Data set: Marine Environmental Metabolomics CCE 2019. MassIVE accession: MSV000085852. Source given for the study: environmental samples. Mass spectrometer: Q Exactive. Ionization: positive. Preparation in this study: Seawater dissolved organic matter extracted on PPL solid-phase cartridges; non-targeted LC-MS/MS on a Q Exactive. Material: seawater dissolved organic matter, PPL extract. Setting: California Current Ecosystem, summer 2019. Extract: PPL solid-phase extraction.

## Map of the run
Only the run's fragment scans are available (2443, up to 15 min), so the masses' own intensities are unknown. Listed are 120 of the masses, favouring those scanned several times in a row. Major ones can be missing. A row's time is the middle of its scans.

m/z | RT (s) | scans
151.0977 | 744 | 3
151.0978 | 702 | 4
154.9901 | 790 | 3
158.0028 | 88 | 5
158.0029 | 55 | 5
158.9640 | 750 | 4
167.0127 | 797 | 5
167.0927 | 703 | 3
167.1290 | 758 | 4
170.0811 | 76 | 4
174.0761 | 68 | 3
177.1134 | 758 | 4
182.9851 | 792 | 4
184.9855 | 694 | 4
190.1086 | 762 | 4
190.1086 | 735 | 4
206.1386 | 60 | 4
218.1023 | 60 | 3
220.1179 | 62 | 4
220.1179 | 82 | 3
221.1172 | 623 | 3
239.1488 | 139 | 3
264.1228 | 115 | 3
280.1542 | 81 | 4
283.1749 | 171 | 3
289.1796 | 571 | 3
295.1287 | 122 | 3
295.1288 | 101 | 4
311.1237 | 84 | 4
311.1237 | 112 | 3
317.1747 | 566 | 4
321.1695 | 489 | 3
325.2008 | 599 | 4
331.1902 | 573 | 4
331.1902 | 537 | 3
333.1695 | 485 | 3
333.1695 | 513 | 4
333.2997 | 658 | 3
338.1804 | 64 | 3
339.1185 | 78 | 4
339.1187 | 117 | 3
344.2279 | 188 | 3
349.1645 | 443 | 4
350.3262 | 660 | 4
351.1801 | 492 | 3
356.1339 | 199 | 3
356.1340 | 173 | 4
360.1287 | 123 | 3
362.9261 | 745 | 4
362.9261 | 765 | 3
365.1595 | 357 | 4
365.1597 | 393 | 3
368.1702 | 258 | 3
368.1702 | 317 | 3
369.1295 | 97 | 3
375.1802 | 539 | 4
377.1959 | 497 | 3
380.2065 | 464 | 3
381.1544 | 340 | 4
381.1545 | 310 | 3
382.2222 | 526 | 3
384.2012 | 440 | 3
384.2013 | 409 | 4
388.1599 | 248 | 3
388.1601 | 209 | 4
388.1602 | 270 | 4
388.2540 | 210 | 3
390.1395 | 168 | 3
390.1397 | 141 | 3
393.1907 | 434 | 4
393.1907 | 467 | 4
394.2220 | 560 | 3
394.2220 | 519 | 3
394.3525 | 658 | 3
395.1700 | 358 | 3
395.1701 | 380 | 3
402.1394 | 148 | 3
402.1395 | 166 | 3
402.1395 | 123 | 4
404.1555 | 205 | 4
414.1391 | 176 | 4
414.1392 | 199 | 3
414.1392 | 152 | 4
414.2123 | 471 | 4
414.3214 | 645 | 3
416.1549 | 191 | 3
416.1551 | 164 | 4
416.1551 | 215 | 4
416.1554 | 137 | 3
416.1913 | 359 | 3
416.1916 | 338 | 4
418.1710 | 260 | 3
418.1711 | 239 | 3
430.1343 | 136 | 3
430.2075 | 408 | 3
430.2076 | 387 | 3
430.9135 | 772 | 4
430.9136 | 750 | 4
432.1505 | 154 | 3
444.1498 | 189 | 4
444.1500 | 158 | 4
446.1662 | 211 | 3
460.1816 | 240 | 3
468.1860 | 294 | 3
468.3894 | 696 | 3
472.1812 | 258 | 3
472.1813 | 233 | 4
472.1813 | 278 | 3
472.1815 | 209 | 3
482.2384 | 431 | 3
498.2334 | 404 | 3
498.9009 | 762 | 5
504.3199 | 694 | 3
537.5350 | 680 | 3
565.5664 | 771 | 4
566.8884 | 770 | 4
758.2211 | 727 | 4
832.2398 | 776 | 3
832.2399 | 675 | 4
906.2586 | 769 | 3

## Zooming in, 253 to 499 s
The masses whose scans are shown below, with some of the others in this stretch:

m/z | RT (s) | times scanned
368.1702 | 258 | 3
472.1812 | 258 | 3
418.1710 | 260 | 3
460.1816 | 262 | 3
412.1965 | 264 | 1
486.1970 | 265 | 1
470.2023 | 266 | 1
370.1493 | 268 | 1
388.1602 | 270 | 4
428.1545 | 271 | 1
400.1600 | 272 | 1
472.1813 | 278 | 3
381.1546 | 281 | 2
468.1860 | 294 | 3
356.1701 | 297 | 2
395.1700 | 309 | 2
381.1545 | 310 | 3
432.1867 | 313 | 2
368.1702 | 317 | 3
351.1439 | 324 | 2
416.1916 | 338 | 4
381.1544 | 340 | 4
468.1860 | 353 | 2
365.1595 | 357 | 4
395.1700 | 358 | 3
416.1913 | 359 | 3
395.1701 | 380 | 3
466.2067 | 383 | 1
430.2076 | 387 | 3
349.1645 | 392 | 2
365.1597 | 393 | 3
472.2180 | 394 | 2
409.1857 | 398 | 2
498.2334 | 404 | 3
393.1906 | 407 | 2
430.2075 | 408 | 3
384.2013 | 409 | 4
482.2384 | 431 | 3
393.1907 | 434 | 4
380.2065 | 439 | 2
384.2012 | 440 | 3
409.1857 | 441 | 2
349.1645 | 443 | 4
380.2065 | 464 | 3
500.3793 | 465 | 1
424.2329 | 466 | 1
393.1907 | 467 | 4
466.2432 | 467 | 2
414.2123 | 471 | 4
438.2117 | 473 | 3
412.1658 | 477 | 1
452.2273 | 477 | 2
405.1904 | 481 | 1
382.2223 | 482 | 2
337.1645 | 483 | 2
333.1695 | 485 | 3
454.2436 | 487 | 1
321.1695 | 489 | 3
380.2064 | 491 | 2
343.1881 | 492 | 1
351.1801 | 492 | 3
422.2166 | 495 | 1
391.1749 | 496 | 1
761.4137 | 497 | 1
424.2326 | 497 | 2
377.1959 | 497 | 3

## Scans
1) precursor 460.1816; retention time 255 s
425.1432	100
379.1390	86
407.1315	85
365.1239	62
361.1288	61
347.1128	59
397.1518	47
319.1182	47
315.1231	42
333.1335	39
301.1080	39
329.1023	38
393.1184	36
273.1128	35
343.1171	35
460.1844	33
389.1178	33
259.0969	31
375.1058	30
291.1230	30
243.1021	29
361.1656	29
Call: C20H30NO11+; most likely C20H26O11 as [M+NH4]+. No structure assigned. (p = 0.96).
Annotated peaks: 243.1021 C15H15O3+ | 291.1230 C16H19O5+ | 301.1080 C17H17O5+ | 315.1231 C18H19O5+ | 319.1182 C17H19O6+ | 329.1023 C18H17O6+ | 333.1335 C18H21O6+ | 343.1171 C19H19O6+ | 347.1128 C18H19O7+ | 361.1288 C19H21O7+ | 365.1239 C18H21O8+ | 379.1390 C19H23O8+ | 393.1184 C19H21O9+ | 397.1518 C19H25O9+ loss of CH5NO2 | 460.1844 precursor

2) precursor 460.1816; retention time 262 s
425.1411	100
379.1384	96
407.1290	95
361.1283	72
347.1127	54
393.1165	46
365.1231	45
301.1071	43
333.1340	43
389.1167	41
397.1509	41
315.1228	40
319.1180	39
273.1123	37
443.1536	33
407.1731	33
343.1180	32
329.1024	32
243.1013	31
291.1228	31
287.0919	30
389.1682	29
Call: Composition C20H30NO11+; not identified further. (p = 0.99).
Annotated peaks: 243.1013 C15H15O3+ | 291.1228 C16H19O5+ | 301.1071 C17H17O5+ | 315.1228 C18H19O5+ | 319.1180 C17H19O6+ | 329.1024 C18H17O6+ | 333.1340 C18H21O6+ | 343.1180 C19H19O6+ | 347.1127 C18H19O7+ | 361.1283 C19H21O7+ | 365.1231 C18H21O8+ | 379.1384 C19H23O8+ | 389.1682 C17H27NO9+• | 397.1509 C19H25O9+ loss of CH5NO2

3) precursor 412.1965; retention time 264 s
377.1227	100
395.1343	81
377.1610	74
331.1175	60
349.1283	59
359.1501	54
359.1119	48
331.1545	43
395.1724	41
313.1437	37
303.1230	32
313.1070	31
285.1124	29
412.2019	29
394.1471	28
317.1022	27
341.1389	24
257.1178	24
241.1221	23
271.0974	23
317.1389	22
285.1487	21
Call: C20H30NO8+; most likely C20H26O8 as [M+NH4]+. No structure assigned. (p = 0.97).
Annotated peaks: 285.1124 C17H17O4+ | 285.1487 C18H21O3+ | 303.1230 C17H19O5+ | 313.1070 C18H17O5+ | 313.1437 C19H21O4+ | 317.1022 C17H17O6+ | 317.1389 C18H21O5+ | 331.1175 C18H19O6+ | 331.1545 C19H23O5+ | 341.1389 C20H21O5+ | 349.1283 C18H21O7+ | 359.1501 C20H23O6+ loss of 2 H2O + NH3 | 377.1610 C20H25O7+ loss of H2O + NH3 | 395.1724 C20H27O8+ loss of NH3 | 412.2019 precursor

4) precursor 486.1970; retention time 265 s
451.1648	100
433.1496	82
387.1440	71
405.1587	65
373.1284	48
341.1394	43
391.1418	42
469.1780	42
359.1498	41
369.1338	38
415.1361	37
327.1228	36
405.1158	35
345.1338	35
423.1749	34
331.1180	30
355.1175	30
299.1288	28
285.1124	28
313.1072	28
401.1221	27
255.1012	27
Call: Composition C22H32NO11+; not identified further. (p = 1.00).
Annotated peaks: 255.1012 C16H15O3+ | 327.1228 C19H19O5+ | 341.1394 C20H21O5+ | 345.1338 C19H21O6+ | 355.1175 C20H19O6+ | 359.1498 C20H23O6+ | 369.1338 C21H21O6+ | 373.1284 C20H21O7+ | 387.1440 C21H23O7+ | 423.1749 C17H29NO11+• | 433.1496 C22H25O9+ loss of 2 H2O + NH3

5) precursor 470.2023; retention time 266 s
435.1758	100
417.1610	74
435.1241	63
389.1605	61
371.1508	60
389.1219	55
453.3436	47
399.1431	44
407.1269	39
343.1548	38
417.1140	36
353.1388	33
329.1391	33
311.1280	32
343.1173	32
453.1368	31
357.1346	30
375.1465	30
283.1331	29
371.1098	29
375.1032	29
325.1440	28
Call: Composition C22H32NO10+; not identified further.

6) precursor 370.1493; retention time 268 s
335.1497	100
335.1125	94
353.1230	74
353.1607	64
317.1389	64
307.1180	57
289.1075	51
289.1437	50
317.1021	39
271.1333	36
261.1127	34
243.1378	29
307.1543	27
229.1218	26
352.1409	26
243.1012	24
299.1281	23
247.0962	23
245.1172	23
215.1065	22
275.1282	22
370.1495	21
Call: Composition C17H24NO8+; not identified further. (p = 0.99).
Annotated peaks: 215.1065 C14H15O2+ | 243.1378 C16H19O2+ | 245.1172 C15H17O3+ | 247.0962 C14H15O4+ | 261.1127 C15H17O4+ | 275.1282 C16H19O4+ loss of CH5NO4 | 289.1075 C16H17O5+ | 307.1180 C16H19O6+ loss of CH5NO2 | 317.1021 C17H17O6+ loss of 2 H2O + NH3 | 335.1125 C17H19O7+ loss of H2O + NH3 | 352.1409 C17H22NO7+ loss of H2O | 353.1230 C17H21O8+ loss of NH3 | 370.1495 precursor

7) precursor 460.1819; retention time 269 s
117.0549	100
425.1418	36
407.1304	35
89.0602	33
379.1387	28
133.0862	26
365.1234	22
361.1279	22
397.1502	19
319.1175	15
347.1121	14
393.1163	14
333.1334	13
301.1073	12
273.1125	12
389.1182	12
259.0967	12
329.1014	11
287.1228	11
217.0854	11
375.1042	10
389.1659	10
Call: C20H30NO11+; most likely C20H26O11 as [M+NH4]+. No structure assigned. (p = 0.76).
Annotated peaks: 89.0602 C4H9O2+ | 117.0549 C5H9O3+ | 133.0862 C6H13O3+ | 301.1073 C17H17O5+ | 319.1175 C17H19O6+ | 333.1334 C18H21O6+ | 347.1121 C18H19O7+ | 361.1279 C19H21O7+ | 365.1234 C18H21O8+ | 379.1387 C19H23O8+ | 397.1502 C19H25O9+ loss of CH5NO2

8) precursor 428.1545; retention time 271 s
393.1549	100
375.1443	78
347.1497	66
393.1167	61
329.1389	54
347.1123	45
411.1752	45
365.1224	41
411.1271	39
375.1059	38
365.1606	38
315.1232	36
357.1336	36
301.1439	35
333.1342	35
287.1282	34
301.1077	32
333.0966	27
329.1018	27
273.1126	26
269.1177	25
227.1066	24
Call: C19H26NO10+; most likely C19H22O10 as [M+NH4]+. No structure assigned. (p = 0.91).
Annotated peaks: 227.1066 C15H15O2+ | 269.1177 C17H17O3+ | 273.1126 C16H17O4+ | 287.1282 C17H19O4+ | 301.1077 C17H17O5+ | 301.1439 C18H21O4+ | 315.1232 C18H19O5+ | 329.1018 C18H17O6+ | 333.0966 C17H17O7+ | 333.1342 C18H21O6+ loss of CH5NO4 | 347.1123 C18H19O7+

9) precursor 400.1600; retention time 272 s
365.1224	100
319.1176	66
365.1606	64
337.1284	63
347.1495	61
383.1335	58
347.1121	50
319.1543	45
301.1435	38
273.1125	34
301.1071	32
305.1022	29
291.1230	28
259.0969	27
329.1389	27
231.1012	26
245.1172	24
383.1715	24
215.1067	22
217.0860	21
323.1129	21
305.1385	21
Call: C18H26NO9+; most likely C18H22O9 as [M+NH4]+. No structure assigned. (p = 0.99).
Annotated peaks: 215.1067 C14H15O2+ | 217.0860 C13H13O3+ | 245.1172 C15H17O3+ | 259.0969 C15H15O4+ | 273.1125 C16H17O4+ | 291.1230 C16H19O5+ | 301.1071 C17H17O5+ | 305.1022 C16H17O6+ | 305.1385 C17H21O5+ loss of CH5NO4 | 319.1176 C17H19O6+ | 323.1129 C16H19O7+ loss of C2H7NO2 | 337.1284 C17H21O7+ loss of CH5NO2 | 347.1121 C18H19O7+ loss of 2 H2O + NH3 | 383.1335 C18H23O9+ loss of NH3

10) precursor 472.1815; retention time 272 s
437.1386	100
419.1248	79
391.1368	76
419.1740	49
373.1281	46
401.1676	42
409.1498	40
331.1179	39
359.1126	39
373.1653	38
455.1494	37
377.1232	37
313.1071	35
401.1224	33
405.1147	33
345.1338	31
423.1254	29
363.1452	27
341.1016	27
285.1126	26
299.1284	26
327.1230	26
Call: Composition C21H30NO11+; not identified further. (p = 1.00).
Annotated peaks: 299.1284 C18H19O4+ | 313.1071 C18H17O5+ | 327.1230 C19H19O5+ | 331.1179 C18H19O6+ | 341.1016 C19H17O6+ | 345.1338 C19H21O6+ | 359.1126 C19H19O7+ | 363.1452 C19H23O7+ | 373.1281 C20H21O7+ | 377.1232 C19H21O8+ | 401.1676 C18H27NO9+• | 409.1498 C20H25O9+ loss of CH5NO2

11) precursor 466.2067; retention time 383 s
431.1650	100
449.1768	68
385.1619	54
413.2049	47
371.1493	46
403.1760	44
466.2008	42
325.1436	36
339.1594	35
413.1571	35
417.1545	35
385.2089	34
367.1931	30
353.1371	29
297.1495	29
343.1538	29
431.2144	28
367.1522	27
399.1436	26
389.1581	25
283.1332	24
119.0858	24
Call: Composition C23H32NO9+; not identified further. (p = 0.98).
Annotated peaks: 119.0858 C9H11+ | 283.1332 C18H19O3+ | 297.1495 C19H21O3+ | 325.1436 C20H21O4+ | 339.1594 C21H23O4+ | 343.1538 C20H23O5+ | 371.1493 C21H23O6+ | 399.1436 C22H23O7+ | 403.1760 C22H27O7+ loss of CH5NO2 | 413.2049 C20H31NO8+• | 417.1545 C22H25O8+

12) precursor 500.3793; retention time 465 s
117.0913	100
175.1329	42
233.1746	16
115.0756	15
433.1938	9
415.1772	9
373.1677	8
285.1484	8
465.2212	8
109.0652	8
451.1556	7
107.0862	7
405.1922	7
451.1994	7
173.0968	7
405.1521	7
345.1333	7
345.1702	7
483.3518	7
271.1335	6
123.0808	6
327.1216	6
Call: [M+NH4]+ of C24H50O9; probably PPG (8), CC(O)COC(C)COC(C)COC(C)COC(C)COC(C)COC(C)COC(C)CO or a near isomer. (p = 0.79).
Annotated peaks: 107.0862 C8H11+ | 109.0652 C7H9O+ | 115.0756 C6H11O2+ | 117.0913 C6H13O2+ | 123.0808 C8H11O+ | 173.0968 C12H13O+ | 175.1329 C9H19O3+ | 233.1746 C12H25O4+
Possible structures for C24H50O9 [M+NH4]+ (probability): 0.21 PPG (8), CC(O)COC(C)COC(C)COC(C)COC(C)COC(C)COC(C)COC(C)CO | 0.79 something else

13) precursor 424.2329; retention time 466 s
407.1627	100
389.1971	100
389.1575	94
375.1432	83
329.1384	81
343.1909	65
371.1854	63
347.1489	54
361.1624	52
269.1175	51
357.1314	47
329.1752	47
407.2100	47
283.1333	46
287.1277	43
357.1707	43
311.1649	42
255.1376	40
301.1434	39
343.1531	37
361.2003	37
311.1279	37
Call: Ion formula probably C22H34NO7+. This scan alone may not settle the call. (p = 0.74).
Annotated peaks: 311.1279 C19H19O4+ | 311.1649 C20H23O3+ | 329.1384 C19H21O5+ | 329.1752 C20H25O4+ | 343.1909 C21H27O4+ | 347.1489 C19H23O6+ | 357.1707 C21H25O5+ | 371.1854 C22H27O5+ loss of 2 H2O + NH3 | 389.1971 C22H29O6+ loss of H2O + NH3

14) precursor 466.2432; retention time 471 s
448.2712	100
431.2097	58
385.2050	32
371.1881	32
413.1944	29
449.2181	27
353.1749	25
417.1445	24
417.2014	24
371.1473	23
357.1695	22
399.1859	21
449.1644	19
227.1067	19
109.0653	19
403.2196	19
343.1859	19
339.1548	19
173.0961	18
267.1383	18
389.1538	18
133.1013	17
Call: C24H36NO8+; most likely C24H32O8 as [M+NH4]+. No structure assigned.

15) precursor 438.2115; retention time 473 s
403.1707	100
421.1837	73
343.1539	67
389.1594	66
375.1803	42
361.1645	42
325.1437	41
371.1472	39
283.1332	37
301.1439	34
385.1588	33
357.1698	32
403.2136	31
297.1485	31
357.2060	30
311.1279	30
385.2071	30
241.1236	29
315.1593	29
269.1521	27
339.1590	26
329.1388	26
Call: C22H32NO8+; most likely C22H28O8 as [M+NH4]+. No structure assigned. (p = 0.96). Likely class: Prenol lipids.
Annotated peaks: 241.1236 C16H17O2+ | 297.1485 C19H21O3+ | 301.1439 C18H21O4+ | 311.1279 C19H19O4+ | 315.1593 C19H23O4+ | 325.1437 C20H21O4+ | 329.1388 C19H21O5+ | 339.1590 C21H23O4+ | 343.1539 C20H23O5+ | 357.1698 C21H25O5+ | 361.1645 C20H25O6+ loss of C2H7NO2 | 375.1803 C21H27O6+ loss of CH5NO2 | 389.1594 C21H25O7+

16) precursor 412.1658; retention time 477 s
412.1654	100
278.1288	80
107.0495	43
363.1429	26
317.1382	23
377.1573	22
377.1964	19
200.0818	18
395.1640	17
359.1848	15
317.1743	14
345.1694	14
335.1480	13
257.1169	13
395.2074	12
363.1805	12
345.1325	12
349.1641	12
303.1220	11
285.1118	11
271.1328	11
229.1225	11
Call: Ion formula probably C25H22N3O3+. This scan alone may not settle the call.

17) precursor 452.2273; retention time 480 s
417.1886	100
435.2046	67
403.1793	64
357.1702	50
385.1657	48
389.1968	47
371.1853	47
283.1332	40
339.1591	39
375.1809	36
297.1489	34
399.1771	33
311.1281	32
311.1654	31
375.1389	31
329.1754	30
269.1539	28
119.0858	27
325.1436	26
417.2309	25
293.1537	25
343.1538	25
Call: C23H34NO8+; most likely C23H30O8 as [M+NH4]+. No structure assigned. (p = 0.94). Likely class: Prenol lipids.
Annotated peaks: 119.0858 C9H11+ | 269.1539 C18H21O2+ | 293.1537 C20H21O2+ | 311.1654 C20H23O3+ | 325.1436 C20H21O4+ | 329.1754 C20H25O4+ | 339.1591 C21H23O4+ | 343.1538 C20H23O5+ | 357.1702 C21H25O5+ | 371.1853 C22H27O5+ | 375.1809 C21H27O6+ loss of C2H7NO2 | 385.1657 C22H25O6+ | 389.1968 C22H29O6+ loss of CH5NO2 | 435.2046 C23H31O8+ loss of NH3

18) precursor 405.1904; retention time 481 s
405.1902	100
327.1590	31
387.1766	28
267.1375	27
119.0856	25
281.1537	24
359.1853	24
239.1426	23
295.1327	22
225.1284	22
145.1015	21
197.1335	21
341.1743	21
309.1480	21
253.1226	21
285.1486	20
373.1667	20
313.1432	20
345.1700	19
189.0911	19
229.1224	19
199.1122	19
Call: C22H29O7+; most likely C22H28O7 as [M+H]+. No structure assigned. (p = 0.83).
Annotated peaks: 119.0856 C9H11+ | 145.1015 C11H13+ | 189.0911 C12H13O2+ | 197.1335 C15H17+ | 199.1122 C14H15O+ | 225.1284 C16H17O+ | 229.1224 C15H17O2+ | 253.1226 C17H17O2+ | 281.1537 C19H21O2+ | 285.1486 C18H21O3+ | 295.1327 C19H19O3+ | 313.1432 C19H21O4+ loss of C3H8O3 | 327.1590 C20H23O4+ loss of C2H6O3 | 341.1743 C21H25O4+ loss of CH2O2 + H2O | 345.1700 C20H25O5+ loss of C2H4O2 | 359.1853 C21H27O5+ loss of CH2O2 | 373.1667 C21H25O6+ loss of CH4O | 405.1902 precursor

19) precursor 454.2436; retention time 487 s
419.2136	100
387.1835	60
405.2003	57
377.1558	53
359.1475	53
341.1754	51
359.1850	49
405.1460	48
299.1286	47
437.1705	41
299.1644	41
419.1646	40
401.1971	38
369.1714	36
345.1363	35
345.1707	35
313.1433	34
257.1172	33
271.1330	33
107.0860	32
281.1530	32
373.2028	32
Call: C23H36NO8+; most likely C23H32O8 as [M+NH4]+. No structure assigned.

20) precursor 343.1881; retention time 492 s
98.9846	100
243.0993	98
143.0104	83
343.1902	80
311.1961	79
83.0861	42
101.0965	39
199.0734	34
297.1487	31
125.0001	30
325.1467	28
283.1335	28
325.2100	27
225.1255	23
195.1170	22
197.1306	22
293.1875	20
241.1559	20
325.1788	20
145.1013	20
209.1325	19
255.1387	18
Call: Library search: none. Formula: undetermined. Precursor loses H2O to 325.1788, C6H10O4 to 197.1306. By mass alone: 145.1013 C11H13+, 101.0965 C6H13O+, 83.0861 C6H11+.

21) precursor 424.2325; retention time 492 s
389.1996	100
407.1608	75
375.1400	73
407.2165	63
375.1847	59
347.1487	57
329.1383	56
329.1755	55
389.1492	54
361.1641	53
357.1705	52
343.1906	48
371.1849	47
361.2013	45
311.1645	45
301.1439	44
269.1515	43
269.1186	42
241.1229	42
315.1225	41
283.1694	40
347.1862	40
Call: C22H34NO7+; most likely C22H30O7 as [M+NH4]+. No structure assigned. (p = 0.95).
Annotated peaks: 283.1694 C19H23O2+ | 311.1645 C20H23O3+ | 329.1383 C19H21O5+ | 329.1755 C20H25O4+ | 343.1906 C21H27O4+ | 347.1487 C19H23O6+ | 347.1862 C20H27O5+ loss of C2H7NO2 | 357.1705 C21H25O5+ | 361.1641 C20H25O6+ | 361.2013 C21H29O5+ loss of CH5NO2 | 371.1849 C22H27O5+ loss of 2 H2O + NH3

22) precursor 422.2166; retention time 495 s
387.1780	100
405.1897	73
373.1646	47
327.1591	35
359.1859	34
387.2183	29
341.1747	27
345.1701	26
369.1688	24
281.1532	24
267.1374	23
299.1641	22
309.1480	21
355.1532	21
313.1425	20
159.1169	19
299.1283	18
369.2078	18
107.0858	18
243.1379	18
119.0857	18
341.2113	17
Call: C22H32NO7+; most likely C22H28O7 as [M+NH4]+. No structure assigned. (p = 0.92).
Annotated peaks: 107.0858 C8H11+ | 119.0857 C9H11+ | 159.1169 C12H15+ | 243.1379 C16H19O2+ | 281.1532 C19H21O2+ | 299.1641 C19H23O3+ | 327.1591 C20H23O4+ | 341.1747 C21H25O4+ | 345.1701 C20H25O5+ loss of C2H7NO2 | 359.1859 C21H27O5+ loss of CH5NO2 | 373.1646 C21H25O6+

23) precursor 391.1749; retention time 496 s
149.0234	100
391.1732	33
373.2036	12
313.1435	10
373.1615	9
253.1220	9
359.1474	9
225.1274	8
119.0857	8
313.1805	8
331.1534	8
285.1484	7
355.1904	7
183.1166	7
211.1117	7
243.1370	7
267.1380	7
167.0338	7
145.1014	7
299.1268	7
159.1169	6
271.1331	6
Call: C21H27O7+; most likely C21H26O7 as [M+H]+. No structure assigned. (p = 0.78).
Annotated peaks: 119.0857 C9H11+ | 145.1014 C11H13+ | 149.0234 C8H5O3+ | 159.1169 C12H15+ | 167.0338 C8H7O4+ | 183.1166 C14H15+ | 211.1117 C15H15O+ | 225.1274 C16H17O+ | 253.1220 C17H17O2+ | 267.1380 C18H19O2+ | 271.1331 C17H19O3+ | 285.1484 C18H21O3+ | 313.1435 C19H21O4+ loss of C2H6O3 | 313.1805 C20H25O3+ loss of CH2O4 | 391.1732 precursor

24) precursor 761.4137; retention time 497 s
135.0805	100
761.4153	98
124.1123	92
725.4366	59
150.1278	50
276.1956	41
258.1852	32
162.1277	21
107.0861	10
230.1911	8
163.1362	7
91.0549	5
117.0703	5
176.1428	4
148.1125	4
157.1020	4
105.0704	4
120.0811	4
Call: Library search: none. Formula: undetermined. By mass alone: 162.1277 C11H16N+, 150.1278 C10H16N+, 124.1123 C8H14N+, 107.0861 C8H11+, 91.0549 C7H7+.

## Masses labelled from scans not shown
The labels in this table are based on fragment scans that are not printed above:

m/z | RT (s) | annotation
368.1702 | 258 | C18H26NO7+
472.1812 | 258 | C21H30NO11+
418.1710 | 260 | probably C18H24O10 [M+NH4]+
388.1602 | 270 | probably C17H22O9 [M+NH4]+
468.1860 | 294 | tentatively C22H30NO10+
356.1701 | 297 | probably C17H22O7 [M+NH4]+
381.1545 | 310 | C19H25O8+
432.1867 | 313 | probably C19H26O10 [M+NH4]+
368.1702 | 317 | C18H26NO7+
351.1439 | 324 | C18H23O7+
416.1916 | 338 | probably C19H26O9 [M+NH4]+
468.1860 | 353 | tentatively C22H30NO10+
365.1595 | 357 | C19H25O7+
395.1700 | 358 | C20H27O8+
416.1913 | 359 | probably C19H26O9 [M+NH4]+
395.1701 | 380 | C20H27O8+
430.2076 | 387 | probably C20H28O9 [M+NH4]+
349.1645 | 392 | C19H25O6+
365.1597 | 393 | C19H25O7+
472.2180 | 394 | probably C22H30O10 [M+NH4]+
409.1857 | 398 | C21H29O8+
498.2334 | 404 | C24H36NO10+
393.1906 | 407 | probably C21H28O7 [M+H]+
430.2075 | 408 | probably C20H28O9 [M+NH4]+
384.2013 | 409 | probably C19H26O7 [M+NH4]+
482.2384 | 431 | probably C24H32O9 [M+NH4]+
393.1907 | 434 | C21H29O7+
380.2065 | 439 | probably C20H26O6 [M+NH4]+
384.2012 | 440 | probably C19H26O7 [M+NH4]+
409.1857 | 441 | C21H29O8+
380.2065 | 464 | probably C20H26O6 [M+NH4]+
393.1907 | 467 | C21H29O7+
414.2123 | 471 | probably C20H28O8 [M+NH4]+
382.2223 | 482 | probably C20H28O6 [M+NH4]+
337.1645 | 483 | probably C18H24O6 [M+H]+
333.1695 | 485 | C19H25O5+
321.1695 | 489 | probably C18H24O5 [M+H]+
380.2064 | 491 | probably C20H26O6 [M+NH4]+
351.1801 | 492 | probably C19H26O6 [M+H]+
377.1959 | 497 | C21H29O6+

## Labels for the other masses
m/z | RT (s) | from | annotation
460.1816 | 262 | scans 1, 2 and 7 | probably C20H26O11 [M+NH4]+
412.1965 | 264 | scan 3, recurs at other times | probably C20H26O8 [M+NH4]+ (perhaps background, or a peak's tail)
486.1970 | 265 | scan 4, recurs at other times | C22H32NO11+ (perhaps background, or a peak's tail)
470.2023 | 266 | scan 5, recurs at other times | probably C22H32NO10+ (perhaps background, or a peak's tail)
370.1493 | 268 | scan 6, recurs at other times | C17H24NO8+ (perhaps background, or a peak's tail)
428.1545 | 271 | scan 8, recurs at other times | probably C19H22O10 [M+NH4]+ (perhaps background, or a peak's tail)
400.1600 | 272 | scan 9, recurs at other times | probably C18H22O9 [M+NH4]+ (perhaps background, or a peak's tail)
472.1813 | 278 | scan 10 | C21H30NO11+
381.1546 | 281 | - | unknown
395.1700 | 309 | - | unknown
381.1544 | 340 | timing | probably [M+H-H2O]+ of the molecule that gives 416.1916 (C19H26O9)
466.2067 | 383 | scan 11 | C23H32NO9+
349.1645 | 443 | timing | probably [M+H-H2O]+ of the molecule that gives 384.2012 (C19H26O7)
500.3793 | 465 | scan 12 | likely PPG (8) or an isomer, C24H50O9 [M+NH4]+, usually a lab contaminant
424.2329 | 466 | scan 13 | tentatively C22H34NO7+
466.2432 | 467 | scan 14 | probably C24H32O8 [M+NH4]+
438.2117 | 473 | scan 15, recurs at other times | probably C22H28O8 [M+NH4]+ (perhaps background, or a peak's tail)
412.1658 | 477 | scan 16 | tentatively C25H22N3O3+
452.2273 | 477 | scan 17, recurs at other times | probably C23H30O8 [M+NH4]+ (perhaps background, or a peak's tail)
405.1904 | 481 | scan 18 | probably C22H28O7 [M+H]+
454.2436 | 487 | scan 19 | probably C23H32O8 [M+NH4]+
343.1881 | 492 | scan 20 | unknown
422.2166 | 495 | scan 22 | probably C22H28O7 [M+NH4]+
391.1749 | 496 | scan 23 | probably C21H26O7 [M+H]+
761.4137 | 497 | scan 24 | unknown
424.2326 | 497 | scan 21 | probably C22H30O7 [M+NH4]+

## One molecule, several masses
- At 338 s, 2 masses probably come from one molecule, C19H26O9: 416.1916 [M+NH4]+ and 381.1544 [M+H-H2O]+.
- At 440 s, 2 masses probably come from one molecule, C19H26O7: 384.2012 [M+NH4]+ and 349.1645 [M+H-H2O]+.